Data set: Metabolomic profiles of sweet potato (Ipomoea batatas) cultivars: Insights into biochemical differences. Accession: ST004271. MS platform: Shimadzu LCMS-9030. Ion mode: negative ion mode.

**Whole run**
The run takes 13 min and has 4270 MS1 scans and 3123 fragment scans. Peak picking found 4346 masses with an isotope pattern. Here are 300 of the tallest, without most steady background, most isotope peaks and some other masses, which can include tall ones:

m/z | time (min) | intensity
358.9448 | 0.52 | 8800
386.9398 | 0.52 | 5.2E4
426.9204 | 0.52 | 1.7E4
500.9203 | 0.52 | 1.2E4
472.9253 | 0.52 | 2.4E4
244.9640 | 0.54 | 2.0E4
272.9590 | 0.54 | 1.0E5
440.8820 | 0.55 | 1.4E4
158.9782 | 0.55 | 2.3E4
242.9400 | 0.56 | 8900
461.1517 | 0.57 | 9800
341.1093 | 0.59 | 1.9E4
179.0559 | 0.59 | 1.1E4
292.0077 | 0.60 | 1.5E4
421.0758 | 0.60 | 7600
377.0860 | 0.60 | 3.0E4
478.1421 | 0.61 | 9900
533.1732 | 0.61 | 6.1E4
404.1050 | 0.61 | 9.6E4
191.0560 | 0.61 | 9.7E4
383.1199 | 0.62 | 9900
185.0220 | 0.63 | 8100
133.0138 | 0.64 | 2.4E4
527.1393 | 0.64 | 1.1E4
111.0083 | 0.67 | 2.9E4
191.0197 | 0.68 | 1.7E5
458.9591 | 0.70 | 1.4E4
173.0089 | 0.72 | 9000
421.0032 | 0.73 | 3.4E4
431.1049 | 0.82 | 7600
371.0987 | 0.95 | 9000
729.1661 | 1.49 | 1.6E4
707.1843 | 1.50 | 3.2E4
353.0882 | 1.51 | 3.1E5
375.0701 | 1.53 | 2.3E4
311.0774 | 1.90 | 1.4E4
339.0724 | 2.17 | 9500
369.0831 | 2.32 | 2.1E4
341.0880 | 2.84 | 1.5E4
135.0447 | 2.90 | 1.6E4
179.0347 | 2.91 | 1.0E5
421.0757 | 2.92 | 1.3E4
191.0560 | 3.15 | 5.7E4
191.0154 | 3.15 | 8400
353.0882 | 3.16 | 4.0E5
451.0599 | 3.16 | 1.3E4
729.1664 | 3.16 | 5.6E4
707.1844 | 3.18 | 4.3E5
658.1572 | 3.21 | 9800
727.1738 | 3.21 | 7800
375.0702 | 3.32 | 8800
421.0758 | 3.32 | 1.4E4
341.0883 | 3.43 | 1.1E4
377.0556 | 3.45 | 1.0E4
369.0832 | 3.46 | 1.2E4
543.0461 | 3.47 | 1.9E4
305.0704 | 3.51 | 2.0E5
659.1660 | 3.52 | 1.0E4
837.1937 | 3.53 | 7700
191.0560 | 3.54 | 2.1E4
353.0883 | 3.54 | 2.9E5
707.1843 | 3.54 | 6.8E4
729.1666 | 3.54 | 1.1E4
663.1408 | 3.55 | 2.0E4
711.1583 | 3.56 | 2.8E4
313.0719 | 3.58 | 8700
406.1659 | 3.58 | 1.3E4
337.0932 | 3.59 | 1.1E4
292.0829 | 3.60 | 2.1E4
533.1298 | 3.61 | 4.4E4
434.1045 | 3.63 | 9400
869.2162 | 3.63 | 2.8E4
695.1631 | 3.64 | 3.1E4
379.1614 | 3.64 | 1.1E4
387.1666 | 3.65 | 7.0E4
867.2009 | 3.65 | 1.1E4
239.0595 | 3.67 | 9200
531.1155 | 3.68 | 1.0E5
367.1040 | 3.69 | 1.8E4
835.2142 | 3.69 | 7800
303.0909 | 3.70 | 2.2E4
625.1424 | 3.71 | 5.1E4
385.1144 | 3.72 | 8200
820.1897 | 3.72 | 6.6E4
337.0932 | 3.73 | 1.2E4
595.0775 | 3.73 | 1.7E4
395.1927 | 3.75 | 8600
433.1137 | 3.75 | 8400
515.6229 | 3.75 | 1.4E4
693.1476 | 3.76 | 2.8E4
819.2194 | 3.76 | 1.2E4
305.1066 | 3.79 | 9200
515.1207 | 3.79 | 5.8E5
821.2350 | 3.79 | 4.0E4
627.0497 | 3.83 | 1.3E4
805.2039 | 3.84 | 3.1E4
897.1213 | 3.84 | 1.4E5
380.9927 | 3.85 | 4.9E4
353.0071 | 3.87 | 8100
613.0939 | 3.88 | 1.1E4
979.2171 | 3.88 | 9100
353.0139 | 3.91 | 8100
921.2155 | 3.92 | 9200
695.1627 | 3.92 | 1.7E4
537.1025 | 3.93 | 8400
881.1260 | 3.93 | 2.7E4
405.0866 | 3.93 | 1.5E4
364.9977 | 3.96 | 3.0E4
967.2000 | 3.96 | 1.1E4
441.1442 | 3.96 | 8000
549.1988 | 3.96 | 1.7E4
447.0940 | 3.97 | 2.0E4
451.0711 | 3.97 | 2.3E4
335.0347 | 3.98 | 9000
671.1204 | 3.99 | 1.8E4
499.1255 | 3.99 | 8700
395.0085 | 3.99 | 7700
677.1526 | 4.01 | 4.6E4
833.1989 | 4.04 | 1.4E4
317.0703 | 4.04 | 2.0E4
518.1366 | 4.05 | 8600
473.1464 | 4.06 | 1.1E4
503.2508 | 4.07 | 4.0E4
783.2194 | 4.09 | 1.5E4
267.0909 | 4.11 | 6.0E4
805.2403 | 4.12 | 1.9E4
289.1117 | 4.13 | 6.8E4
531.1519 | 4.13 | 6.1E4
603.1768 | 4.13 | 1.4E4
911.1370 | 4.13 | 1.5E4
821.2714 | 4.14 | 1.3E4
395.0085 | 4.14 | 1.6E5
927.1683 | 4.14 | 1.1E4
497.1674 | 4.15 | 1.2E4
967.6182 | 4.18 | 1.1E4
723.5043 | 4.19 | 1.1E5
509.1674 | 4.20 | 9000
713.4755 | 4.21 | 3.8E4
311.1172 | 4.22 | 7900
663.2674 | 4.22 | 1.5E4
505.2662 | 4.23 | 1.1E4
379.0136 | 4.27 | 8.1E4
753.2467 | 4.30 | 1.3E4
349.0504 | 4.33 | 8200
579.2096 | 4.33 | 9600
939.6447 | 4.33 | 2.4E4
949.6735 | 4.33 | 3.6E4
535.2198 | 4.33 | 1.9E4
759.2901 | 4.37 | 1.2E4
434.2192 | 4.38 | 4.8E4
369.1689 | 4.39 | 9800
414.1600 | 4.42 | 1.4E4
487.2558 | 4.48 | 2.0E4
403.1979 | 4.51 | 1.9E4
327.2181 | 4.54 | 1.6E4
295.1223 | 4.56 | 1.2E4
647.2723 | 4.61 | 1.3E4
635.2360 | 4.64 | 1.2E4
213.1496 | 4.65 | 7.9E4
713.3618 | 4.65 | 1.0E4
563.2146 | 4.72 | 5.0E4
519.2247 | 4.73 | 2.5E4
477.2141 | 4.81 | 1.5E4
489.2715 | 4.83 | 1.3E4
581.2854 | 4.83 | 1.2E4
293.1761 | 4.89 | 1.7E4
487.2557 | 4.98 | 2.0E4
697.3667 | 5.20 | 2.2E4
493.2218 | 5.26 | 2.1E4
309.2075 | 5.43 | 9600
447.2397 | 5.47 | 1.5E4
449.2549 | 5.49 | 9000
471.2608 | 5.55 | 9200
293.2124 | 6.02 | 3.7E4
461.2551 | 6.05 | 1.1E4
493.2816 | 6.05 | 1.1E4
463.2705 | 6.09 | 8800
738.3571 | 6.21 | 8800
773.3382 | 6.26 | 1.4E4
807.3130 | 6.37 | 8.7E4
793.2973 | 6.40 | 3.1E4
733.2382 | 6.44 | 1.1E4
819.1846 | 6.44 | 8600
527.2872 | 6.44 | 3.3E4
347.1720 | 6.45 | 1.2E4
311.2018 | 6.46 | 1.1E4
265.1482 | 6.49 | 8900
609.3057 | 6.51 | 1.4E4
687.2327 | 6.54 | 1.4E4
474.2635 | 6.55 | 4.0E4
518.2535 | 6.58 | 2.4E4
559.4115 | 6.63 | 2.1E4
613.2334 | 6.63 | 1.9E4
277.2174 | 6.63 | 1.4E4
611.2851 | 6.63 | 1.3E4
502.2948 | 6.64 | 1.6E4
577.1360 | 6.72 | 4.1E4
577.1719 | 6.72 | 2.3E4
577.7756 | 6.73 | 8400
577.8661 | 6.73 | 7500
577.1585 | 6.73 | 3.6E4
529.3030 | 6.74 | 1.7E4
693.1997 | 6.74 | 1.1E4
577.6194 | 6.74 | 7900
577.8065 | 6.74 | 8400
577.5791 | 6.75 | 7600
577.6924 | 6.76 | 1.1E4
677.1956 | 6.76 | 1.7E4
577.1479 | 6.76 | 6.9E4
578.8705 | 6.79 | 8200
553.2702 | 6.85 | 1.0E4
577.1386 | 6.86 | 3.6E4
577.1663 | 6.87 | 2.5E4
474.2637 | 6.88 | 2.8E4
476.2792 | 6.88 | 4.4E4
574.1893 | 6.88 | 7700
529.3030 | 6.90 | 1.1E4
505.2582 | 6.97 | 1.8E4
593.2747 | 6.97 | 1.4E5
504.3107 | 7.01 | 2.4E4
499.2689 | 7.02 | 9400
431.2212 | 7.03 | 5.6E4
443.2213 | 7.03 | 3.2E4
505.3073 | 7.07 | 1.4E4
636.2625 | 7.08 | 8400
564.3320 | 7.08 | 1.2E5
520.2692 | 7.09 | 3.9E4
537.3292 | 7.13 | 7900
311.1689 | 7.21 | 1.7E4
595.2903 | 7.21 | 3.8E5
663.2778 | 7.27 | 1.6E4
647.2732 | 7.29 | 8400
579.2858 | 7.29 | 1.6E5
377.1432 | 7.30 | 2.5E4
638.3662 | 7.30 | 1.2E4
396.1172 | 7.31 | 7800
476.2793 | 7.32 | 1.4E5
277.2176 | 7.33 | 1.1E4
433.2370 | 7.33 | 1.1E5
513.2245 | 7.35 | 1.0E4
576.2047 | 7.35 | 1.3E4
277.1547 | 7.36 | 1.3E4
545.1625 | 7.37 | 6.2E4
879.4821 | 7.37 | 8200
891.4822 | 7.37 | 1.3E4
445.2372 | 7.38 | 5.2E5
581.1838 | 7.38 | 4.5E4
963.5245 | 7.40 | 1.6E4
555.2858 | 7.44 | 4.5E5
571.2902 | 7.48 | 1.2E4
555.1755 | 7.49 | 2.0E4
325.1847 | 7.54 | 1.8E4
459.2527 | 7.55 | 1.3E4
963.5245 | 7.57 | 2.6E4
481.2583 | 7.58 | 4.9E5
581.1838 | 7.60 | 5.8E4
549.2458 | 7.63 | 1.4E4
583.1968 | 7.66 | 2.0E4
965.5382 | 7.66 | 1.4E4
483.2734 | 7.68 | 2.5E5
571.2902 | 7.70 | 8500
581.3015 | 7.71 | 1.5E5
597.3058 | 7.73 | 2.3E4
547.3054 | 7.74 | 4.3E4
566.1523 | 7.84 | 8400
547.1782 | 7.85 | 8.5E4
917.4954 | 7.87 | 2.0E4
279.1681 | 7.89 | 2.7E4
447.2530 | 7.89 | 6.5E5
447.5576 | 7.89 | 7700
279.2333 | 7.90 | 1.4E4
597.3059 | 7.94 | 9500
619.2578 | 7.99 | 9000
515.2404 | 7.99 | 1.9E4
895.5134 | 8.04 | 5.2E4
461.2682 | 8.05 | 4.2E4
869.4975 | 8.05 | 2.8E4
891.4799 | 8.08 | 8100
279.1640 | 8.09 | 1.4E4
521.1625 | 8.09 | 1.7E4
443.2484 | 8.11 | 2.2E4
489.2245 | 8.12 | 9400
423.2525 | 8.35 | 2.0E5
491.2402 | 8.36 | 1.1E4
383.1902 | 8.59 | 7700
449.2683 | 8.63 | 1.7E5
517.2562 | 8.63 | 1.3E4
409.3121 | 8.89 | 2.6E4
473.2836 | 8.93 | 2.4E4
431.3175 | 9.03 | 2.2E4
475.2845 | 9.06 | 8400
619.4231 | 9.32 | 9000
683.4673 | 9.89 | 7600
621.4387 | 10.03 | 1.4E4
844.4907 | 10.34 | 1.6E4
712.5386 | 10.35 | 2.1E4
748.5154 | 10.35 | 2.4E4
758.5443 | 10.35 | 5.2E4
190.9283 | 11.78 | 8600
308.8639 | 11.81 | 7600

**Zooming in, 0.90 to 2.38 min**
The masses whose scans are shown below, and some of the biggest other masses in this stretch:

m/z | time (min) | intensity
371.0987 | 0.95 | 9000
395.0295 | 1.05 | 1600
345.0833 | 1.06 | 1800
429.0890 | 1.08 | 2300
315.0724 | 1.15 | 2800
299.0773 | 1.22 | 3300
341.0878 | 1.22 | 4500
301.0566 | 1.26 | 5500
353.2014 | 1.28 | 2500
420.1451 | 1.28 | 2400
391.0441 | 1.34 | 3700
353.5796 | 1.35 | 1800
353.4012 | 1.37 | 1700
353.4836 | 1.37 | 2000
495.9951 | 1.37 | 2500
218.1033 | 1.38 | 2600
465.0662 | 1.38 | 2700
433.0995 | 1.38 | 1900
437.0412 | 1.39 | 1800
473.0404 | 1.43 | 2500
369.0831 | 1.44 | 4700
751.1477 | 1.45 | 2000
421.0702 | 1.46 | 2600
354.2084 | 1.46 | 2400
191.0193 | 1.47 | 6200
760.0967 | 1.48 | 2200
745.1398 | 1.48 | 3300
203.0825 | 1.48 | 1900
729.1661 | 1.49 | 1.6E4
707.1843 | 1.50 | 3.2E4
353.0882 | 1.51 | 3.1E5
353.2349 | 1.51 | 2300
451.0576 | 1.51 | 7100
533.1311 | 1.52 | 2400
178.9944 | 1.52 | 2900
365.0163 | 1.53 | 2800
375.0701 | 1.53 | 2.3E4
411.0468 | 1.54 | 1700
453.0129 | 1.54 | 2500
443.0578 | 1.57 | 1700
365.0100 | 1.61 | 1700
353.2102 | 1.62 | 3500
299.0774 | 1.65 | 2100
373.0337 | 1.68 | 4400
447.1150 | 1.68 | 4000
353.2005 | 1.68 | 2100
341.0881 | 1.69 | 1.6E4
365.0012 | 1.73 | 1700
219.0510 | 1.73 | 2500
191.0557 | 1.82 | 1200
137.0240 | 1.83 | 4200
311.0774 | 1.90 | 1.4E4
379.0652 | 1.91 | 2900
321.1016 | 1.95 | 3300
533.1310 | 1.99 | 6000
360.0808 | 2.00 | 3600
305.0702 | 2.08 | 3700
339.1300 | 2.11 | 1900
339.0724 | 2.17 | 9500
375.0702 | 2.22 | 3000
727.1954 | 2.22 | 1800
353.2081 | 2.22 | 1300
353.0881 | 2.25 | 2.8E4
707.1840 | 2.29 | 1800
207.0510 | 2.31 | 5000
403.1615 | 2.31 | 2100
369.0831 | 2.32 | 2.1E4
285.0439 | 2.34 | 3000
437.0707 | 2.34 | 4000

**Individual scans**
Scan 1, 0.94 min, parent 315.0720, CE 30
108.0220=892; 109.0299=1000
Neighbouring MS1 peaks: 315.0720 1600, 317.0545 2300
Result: C13H15O9-; most likely C13H16O9 as [M-H]-. No structure assigned. Confidence 0.99.
Annotated peaks:
- 108.0220 = C6H4O2-•
- 109.0299 = C6H5O2-
Structure candidates for C13H16O9 [M-H]-, most likely first:
- Protocatechuic acid 4-O-beta-glucoside, O=C(O)c1ccc(OC2OC(CO)C(O)C(O)C2O)c(O)c1 (0.07)
- 2,3-dihydroxybenzoic acid 3-O-glucoside, O=C(O)c1cccc(OC2OC(CO)C(O)C(O)C2O)c1O (0.05)
- 1-(3,4-dihydroxybenzoyl)-glucopyranose, O=C(OC1OC(CO)C(O)C(O)C1O)c1ccc(O)c(O)c1 (0.04)
- Protocatechuic acid 3-glucoside, O=C(O)c1ccc(O)c(OC2OC(CO)C(O)C(O)C2O)c1 (0.04)
- something else (0.80)

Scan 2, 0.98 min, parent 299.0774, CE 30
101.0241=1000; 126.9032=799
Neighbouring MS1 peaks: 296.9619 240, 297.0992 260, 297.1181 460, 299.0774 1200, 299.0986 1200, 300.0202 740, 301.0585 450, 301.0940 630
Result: The ion is C13H15O8-. This ion alone may not settle the call. Confidence 0.91.
Annotated peaks:
- 101.0241 = C4H5O3-

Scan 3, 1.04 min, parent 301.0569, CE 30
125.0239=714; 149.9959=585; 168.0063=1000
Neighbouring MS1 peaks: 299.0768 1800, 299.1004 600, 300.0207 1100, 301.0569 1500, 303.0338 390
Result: C12H13O9-; most likely C12H14O9 as [M-H]-. No structure assigned. Confidence 0.98.
Annotated peaks:
- 125.0239 = C6H5O3-
- 168.0063 = C7H4O5-•

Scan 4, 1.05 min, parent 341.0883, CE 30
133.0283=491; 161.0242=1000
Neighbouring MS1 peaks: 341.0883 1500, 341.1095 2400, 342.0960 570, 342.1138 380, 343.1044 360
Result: C15H17O9-; most likely C15H18O9 as [M-H]-. No structure assigned. Confidence 0.99. Likely class: Cinnamic acids and derivatives. The spectrum may be mixed.
Annotated peaks:
- 161.0242 = C9H5O3-
Structure candidates for C15H18O9 [M-H]-, most likely first:
- O=C(C=Cc1ccc(O)c(O)c1)OC1C(O)OC(CO)C(O)C1O (0.08)
- O=C(C=Cc1ccc(O)c(O)c1)OC1C(O)C(O)OC(CO)C1O (0.05)
- Caffeic acid hexoside, O=C(C=Cc1ccc(O)c(O)c1)OC1OC(CO)C(O)C(O)C1O (0.03)
- something else (0.84)

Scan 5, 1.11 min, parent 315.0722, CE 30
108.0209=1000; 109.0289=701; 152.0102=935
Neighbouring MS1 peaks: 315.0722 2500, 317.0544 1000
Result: C13H15O9-; most likely C13H16O9 as [M-H]-. No structure assigned. Confidence 0.98. Likely class: Organooxygen compounds.
Annotated peaks:
- 108.0209 = C6H4O2-•
- 109.0289 = C6H5O2-
Structure candidates for C13H16O9 [M-H]-, most likely first:
- gentisic acid 5-O-beta-glucoside, O=C(O)c1cc(OC2OC(CO)C(O)C(O)C2O)ccc1O (0.15)
- Protocatechuic acid 4-O-beta-glucoside, O=C(O)c1ccc(OC2OC(CO)C(O)C(O)C2O)c(O)c1 (0.04)
- 2,3-dihydroxybenzoic acid 3-O-glucoside, O=C(O)c1cccc(OC2OC(CO)C(O)C(O)C2O)c1O (0.03)
- 2,5-dihydroxybenzoic acid 2-O-glucoside, O=C(O)c1cc(O)ccc1OC1OC(CO)C(O)C(O)C1O (0.03)
- something else (0.75)

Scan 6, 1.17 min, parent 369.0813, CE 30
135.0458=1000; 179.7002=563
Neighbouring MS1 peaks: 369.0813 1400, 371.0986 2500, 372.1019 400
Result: C16H17O10-; most likely C16H18O10 as [M-H]-. No structure assigned. This scan alone may not settle the call. Confidence 0.86.
Annotated peaks:
- 135.0458 = C8H7O2-
Structure candidates for C16H18O10 [M-H]-, most likely first:
- O=C(C=Cc1ccc(O)c(O)c1)OC1CC(O)(C(=O)O)C(O)C(O)C1O (0.18)
- O=C(C=Cc1ccc(O)c(O)c1)OC1C(O)C(O)CC(O)(C(=O)O)C1O (in silico) (0.06)
- something else (0.76)

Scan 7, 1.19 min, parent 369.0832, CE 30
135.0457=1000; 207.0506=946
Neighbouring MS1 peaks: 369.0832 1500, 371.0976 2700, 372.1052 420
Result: C16H17O10-; most likely C16H18O10 as [M-H]-. No structure assigned. Confidence 0.83.
Annotated peaks:
- 135.0457 = C8H7O2-
- 207.0506 = C7H11O7-
Structure candidates for C16H18O10 [M-H]-, most likely first:
- O=C(C=Cc1ccc(O)c(O)c1)OC1CC(O)(C(=O)O)C(O)C(O)C1O (0.21)
- O=C(C=Cc1ccc(O)c(O)c1)OC1C(O)C(O)CC(O)(C(=O)O)C1O (in silico) (0.09)
- something else (0.70)

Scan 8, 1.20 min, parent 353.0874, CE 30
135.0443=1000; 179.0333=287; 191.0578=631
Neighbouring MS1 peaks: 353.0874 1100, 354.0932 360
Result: Likely Chlorogenic Acid, O=C(C=Cc1ccc(O)c(O)c1)OC1CC(O)(C(=O)O)CC(O)C1O or a close isomer (C16H18O9, [M-H]-). Confidence 0.78. Likely class: Cinnamic acids and derivatives. This scan alone may not settle the call.
Annotated peaks:
- 135.0443 = C8H7O2-
Structure candidates for C16H18O9 [M-H]-, most likely first:
- Chlorogenic Acid, O=C(C=Cc1ccc(O)c(O)c1)OC1CC(O)(C(=O)O)CC(O)C1O (0.43)
- 1-Caffeoylquinic acid, O=C(C=Cc1ccc(O)c(O)c1)OC1(C(=O)O)CC(O)C(O)C(O)C1 (0.05)
- O=C(C=Cc1ccc(O)c(O)c1)OC1CC(O)CC(O)(C(=O)O)C1O (0.04)
- something else (0.48)

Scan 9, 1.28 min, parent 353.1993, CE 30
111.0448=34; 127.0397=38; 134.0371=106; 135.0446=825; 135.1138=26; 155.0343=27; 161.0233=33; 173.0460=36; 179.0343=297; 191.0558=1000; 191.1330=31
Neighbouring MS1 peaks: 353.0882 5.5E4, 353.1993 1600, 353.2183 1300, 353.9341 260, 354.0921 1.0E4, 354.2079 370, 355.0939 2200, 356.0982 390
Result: Ranked ion formulas (unconfirmed): C19H29O6-, score 0.30. The spectrum may be mixed.

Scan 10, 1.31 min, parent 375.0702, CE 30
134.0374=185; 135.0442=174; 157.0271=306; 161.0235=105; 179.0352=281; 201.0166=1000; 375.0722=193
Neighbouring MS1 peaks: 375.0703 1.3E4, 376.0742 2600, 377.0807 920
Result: Comes out with scan 8, and together they fit one molecule, C16H18O9, as [M-H]- there and [M+Na-2H]- here. Likely Chlorogenic Acid, O=C(C=Cc1ccc(O)c(O)c1)OC1CC(O)(C(=O)O)CC(O)C1O (C16H18O9, [M+Na-2H]-). This ion alone may not settle the call. Confidence 0.80.
Annotated peaks:
- 134.0374 = C8H6O2-•
- 135.0442 = C8H7O2- (piece *C=Cc1ccc(O)c(O)c1)
- 157.0271 = C8H6NaO2-
- 161.0235 = C9H5O3- (piece *C(=O)C=Cc1ccc(O)c(O)c1)
- 179.0352 = C9H7O4- caffeate
- 201.0166 = C9H6NaO4-
- 375.0722 = C16H16NaO9- (precursor)

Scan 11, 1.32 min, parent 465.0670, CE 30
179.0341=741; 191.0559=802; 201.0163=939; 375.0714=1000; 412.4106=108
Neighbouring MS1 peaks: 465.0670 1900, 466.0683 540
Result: Ion formula probably C18H16F3O11-. This ion alone may not settle the call. Confidence 0.61.
Annotated peaks:
- 179.0341 = C9H7O4-
- 191.0559 = C7H11O6-

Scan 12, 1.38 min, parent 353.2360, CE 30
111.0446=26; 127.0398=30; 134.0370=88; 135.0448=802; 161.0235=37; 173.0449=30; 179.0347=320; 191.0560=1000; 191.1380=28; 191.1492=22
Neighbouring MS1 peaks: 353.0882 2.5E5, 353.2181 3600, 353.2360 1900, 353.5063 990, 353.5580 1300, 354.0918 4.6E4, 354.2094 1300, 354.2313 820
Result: The ion is C20H33O5-. Confidence 0.94. The spectrum may be mixed.
Annotated peaks:
- 135.0448 = C8H7O2-
- 179.0347 = C9H7O4-
Structure candidates for C20H34O5 [M-H]-, most likely first:
- CC1CCC2(CO)C(C(=O)O)=CCCC2C1(C)CCC(CO)CCO (0.16)
- something else (0.84)

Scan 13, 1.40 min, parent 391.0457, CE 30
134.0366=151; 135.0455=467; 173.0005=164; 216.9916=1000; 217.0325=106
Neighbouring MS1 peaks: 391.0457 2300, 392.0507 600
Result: Ranked ion formulas (unconfirmed): C13H15N2O10S-, score 0.27.

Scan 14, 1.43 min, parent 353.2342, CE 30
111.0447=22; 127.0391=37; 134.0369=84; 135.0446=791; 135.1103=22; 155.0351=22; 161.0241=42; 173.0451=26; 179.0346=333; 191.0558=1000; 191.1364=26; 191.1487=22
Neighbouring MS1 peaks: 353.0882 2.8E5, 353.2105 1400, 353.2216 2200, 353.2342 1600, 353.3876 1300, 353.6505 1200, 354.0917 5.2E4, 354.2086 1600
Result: The ion is C20H33O5-. Confidence 0.94. The spectrum may be mixed.
Annotated peaks:
- 135.0446 = C8H7O2-
- 161.0241 = C9H5O3-
- 179.0346 = C9H7O4-
Structure candidates for C20H34O5 [M-H]-, most likely first:
- CC1CCC2(CO)C(C(=O)O)=CCCC2C1(C)CCC(CO)CCO (0.16)
- something else (0.84)

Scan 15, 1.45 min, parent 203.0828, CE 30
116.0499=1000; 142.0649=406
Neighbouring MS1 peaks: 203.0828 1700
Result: [M-H]- of C11H12N2O2; a weak lead is Tryptophan, NC(Cc1c[nH]c2ccccc12)C(=O)O or something close to it. Confidence 0.57.
Annotated peaks:
- 116.0499 = C8H6N-
Structure candidates for C11H12N2O2 [M-H]-, most likely first:
- Tryptophan, NC(Cc1c[nH]c2ccccc12)C(=O)O (0.47)
- something else (0.53)

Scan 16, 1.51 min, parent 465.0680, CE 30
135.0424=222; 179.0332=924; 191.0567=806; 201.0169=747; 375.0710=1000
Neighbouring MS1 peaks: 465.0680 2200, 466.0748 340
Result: Ion formula probably C18H16F3O11-. This ion alone may not settle the call. Confidence 0.72.
Annotated peaks:
- 135.0424 = C6H6F3-
- 179.0332 = C7H6F3O2-
- 191.0567 = C7H11O6-
- 201.0169 = C9H4F3O2-

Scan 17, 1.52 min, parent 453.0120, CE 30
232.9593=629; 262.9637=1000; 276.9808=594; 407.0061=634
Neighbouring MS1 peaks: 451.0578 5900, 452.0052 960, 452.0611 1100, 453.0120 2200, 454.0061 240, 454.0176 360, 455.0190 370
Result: Likely inorganic or metal-containing ion. This scan alone may not settle the call. Confidence 0.78.

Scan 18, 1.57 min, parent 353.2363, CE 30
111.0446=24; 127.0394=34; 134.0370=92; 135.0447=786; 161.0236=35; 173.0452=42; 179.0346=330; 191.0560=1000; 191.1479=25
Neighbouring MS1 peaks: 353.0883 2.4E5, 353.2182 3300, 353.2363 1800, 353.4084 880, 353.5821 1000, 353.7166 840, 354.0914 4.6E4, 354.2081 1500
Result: The ion is C20H33O5-. Confidence 0.94. The spectrum may be mixed.
Annotated peaks:
- 135.0447 = C8H7O2-
- 173.0452 = C7H9O5-
- 179.0346 = C9H7O4-
Structure candidates for C20H34O5 [M-H]-, most likely first:
- CC1CCC2(CO)C(C(=O)O)=CCCC2C1(C)CCC(CO)CCO (0.16)
- something else (0.84)

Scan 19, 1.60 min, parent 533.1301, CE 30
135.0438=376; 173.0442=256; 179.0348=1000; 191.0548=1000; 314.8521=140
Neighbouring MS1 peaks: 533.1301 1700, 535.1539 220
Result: The ion is C25H25O13-. This scan alone may not settle the call.

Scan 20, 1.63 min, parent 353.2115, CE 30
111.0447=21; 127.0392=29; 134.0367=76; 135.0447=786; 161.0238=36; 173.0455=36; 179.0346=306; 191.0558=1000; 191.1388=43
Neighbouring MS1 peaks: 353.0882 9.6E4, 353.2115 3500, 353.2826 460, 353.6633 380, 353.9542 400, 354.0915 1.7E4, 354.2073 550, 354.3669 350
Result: Ranked ion formulas (unconfirmed): C16H34O6P-, score 0.55. The first would be C16H35O6P as [M-H]-. The spectrum may be mixed.

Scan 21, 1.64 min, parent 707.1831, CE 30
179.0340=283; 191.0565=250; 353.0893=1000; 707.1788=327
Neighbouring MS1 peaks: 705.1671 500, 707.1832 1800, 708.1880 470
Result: This mass peaks at the same time as that of scan 8, and together they fit one molecule, C16H18O9, as [M-H]- there and [2M-H]- here. That would make the ion C32H35O18-.

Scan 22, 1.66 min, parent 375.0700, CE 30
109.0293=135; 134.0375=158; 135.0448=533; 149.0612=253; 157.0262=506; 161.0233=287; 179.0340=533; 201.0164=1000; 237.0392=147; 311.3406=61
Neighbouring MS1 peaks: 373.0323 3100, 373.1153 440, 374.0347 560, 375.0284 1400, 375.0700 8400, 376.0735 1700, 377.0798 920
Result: This mass peaks at the same time as that of scan 8, and the two masses fit one molecule, C16H18O9, as [M-H]- there and [M+Na-2H]- here. Likely Chlorogenic Acid, O=C(C=Cc1ccc(O)c(O)c1)OC1CC(O)(C(=O)O)CC(O)C1O or a close isomer (C16H18O9, [M+Na-2H]-). Confidence 0.78. Likely class: Cinnamic acids and derivatives. This ion alone may not settle the call.
Annotated peaks:
- 109.0293 = C6H5O2-
- 134.0375 = C8H6O2-•
- 135.0448 = C8H7O2-
- 149.0612 = C9H9O2-
- 157.0262 = C8H6NaO2-
- 161.0233 = C9H5O3-
- 179.0340 = C9H7O4-
- 201.0164 = C9H6NaO4-
- 237.0392 = C11H9O6-

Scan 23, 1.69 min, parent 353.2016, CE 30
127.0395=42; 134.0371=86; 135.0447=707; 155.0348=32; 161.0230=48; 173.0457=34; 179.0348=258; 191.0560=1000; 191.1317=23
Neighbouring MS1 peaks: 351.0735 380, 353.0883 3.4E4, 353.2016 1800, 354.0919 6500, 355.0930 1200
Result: Ranked ion formulas (unconfirmed): C16H33O6S-, score 0.60. The first would be C16H34O6S as [M-H]-. Under C16H33O6S-: peaks explained: 191.0560 C7H11O6-, 135.0447 C8H7O2-, 127.0395 C6H7O3-. The spectrum may be mixed.

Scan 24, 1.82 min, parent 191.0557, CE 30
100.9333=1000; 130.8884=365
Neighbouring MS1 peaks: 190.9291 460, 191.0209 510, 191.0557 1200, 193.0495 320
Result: The ion is C7H11O6-. Possibly formed in the source. Some main peaks are unassigned, so the spectrum may be mixed.

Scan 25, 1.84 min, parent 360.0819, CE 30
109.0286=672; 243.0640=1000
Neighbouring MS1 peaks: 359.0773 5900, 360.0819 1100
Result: The ion is C18H15O8-. What was isolated is the M+1 isotope of that ion.

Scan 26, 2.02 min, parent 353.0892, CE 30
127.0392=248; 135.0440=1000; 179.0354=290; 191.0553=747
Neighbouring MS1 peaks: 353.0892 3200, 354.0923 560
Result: Likely Chlorogenic Acid, O=C(C=Cc1ccc(O)c(O)c1)OC1CC(O)(C(=O)O)CC(O)C1O (C16H18O9, [M-H]-). Confidence 0.85. Likely class: Cinnamic acids and derivatives.
Annotated peaks:
- 127.0392 = C6H7O3-
- 179.0354 = C9H7O4- caffeate
- 191.0553 = C7H11O6- quinate
Structure candidates for C16H18O9 [M-H]-, most likely first:
- Chlorogenic Acid, O=C(C=Cc1ccc(O)c(O)c1)OC1CC(O)(C(=O)O)CC(O)C1O (0.85)
- Cryptochlorogenic acid, O=C(C=Cc1ccc(O)c(O)c1)OC1C(O)CC(O)(C(=O)O)CC1O (0.04)
- something else (0.11)

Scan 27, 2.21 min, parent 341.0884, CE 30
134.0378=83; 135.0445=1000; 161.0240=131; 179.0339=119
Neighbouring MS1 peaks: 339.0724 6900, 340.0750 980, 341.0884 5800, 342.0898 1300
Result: C15H17O9-; most likely C15H18O9 as [M-H]-. No structure assigned. Confidence 0.97. Likely class: Organooxygen compounds.
Annotated peaks:
- 135.0445 = C8H7O2-
- 161.0240 = C9H5O3-
- 179.0339 = C9H7O4-
Structure candidates for C15H18O9 [M-H]-, most likely first:
- Glucocaffeic acid, O=C(O)C=Cc1ccc(OC2OC(CO)C(O)C(O)C2O)c(O)c1 (0.10)
- Caffeic acid hexoside, O=C(C=Cc1ccc(O)c(O)c1)OC1OC(CO)C(O)C(O)C1O (0.10)
- Caffeic acid 3-glucoside, O=C(O)C=Cc1ccc(O)c(OC2OC(CO)C(O)C(O)C2O)c1 (0.06)
- something else (0.74)

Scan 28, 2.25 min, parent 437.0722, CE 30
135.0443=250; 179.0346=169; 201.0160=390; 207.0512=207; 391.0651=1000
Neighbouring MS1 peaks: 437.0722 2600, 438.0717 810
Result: Ion formula probably C17H18NaO12-. This ion alone may not settle the call. Confidence 0.84.
Annotated peaks:
- 135.0443 = C8H7O2-
- 179.0346 = C9H7O4-
- 201.0160 = C9H6NaO4-
- 207.0512 = C7H11O7-
- 391.0651 = C16H16NaO10-

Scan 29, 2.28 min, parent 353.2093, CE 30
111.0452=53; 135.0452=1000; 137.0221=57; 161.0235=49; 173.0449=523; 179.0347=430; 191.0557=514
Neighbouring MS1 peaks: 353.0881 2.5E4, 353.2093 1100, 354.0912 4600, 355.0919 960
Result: Ranked ion formulas (unconfirmed): C16H34O6P-, score 0.46. Low-mass fragments fit 111.0452 C6H7O2-. The spectrum may be mixed.

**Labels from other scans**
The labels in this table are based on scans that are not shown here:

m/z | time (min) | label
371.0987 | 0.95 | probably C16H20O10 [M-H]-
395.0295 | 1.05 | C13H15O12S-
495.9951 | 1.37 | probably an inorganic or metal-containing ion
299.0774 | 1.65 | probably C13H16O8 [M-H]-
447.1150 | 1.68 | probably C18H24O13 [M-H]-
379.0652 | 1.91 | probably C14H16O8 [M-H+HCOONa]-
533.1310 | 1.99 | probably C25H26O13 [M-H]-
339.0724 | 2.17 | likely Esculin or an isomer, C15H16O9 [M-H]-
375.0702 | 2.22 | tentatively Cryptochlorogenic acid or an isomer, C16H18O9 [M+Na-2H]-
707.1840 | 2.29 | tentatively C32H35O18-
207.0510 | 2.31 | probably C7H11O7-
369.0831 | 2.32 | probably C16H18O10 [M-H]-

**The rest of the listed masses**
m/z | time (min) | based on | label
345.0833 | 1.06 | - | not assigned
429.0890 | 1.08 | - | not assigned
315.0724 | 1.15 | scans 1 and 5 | probably C13H16O9 [M-H]-
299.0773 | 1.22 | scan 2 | probably C13H15O8-
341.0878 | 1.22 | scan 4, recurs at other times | probably C15H18O9 [M-H]- (the spectrum may be mixed) (perhaps background, or a peak's tail)
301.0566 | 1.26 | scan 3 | probably C12H14O9 [M-H]-
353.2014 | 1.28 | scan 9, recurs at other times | not assigned (perhaps background, or a peak's tail)
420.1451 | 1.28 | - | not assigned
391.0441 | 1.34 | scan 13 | not assigned
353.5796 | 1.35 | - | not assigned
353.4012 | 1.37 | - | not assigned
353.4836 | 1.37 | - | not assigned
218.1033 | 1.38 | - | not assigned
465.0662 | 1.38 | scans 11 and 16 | tentatively C18H16F3O11-
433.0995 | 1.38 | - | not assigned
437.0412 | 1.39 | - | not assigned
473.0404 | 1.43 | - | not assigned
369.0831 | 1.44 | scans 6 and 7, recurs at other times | probably C16H18O10 [M-H]- (perhaps background, or a peak's tail)
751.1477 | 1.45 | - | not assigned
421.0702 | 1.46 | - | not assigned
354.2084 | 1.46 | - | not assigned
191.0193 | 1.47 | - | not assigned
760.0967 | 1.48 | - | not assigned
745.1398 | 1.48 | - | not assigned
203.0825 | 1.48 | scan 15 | tentatively Tryptophan or an isomer, C11H12N2O2 [M-H]-
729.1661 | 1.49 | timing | probably [2M+Na-2H]- of the molecule that gives 353.0882 (likely Chlorogenic Acid or an isomer)
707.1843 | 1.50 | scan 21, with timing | probably [2M-H]- of the molecule that gives 353.0882 (likely Chlorogenic Acid or an isomer)
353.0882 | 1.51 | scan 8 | likely Chlorogenic Acid or an isomer, C16H18O9 [M-H]-
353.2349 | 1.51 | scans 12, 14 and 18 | C20H33O5- (the spectrum may be mixed)
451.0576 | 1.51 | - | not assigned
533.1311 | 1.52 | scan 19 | probably C25H25O13-
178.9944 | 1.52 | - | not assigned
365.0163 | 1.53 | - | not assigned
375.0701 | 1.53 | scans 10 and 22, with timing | probably [M+Na-2H]- of the molecule that gives 353.0882 (likely Chlorogenic Acid or an isomer)
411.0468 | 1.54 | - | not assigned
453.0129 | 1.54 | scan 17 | probably an inorganic or metal-containing ion
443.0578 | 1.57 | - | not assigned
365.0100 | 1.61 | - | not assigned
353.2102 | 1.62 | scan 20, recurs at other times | not assigned (perhaps background, or a peak's tail)
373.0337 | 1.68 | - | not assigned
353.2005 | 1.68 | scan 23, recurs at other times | not assigned (perhaps background, or a peak's tail)
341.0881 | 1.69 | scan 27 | probably C15H18O9 [M-H]-
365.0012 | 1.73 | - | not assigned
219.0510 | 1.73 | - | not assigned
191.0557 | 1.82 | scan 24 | probably C7H11O6- (the spectrum may be mixed)
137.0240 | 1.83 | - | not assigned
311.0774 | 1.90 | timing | probably [M-H]- of the molecule that gives 379.0652 (C14H16O8)
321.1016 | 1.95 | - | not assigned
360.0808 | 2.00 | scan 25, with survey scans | probably an isotope peak of 359.0775
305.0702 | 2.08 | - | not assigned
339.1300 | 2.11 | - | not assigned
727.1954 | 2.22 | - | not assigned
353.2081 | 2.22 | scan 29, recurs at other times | not assigned (perhaps background, or a peak's tail)
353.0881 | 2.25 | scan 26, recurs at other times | likely Chlorogenic Acid, C16H18O9 [M-H]- (perhaps background, or a peak's tail)
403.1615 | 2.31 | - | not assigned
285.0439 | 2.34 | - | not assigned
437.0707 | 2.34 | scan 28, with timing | probably [M-H+HCOONa]- of the molecule that gives 369.0831 (C16H18O10)

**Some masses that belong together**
- At 1.51 min, 4 masses probably come from one molecule, likely Chlorogenic Acid or an isomer (C16H18O9): 353.0882 [M-H]-, 375.0701 [M+Na-2H]-, 707.1843 [2M-H]- and 729.1661 [2M+Na-2H]-.
- At 1.91 min, 2 masses probably come from one molecule, C14H16O8: 379.0652 [M-H+HCOONa]- and 311.0774 [M-H]-.
- At 2.32 min, 2 masses probably come from one molecule, C16H18O10: 369.0831 [M-H]- and 437.0707 [M-H+HCOONa]-.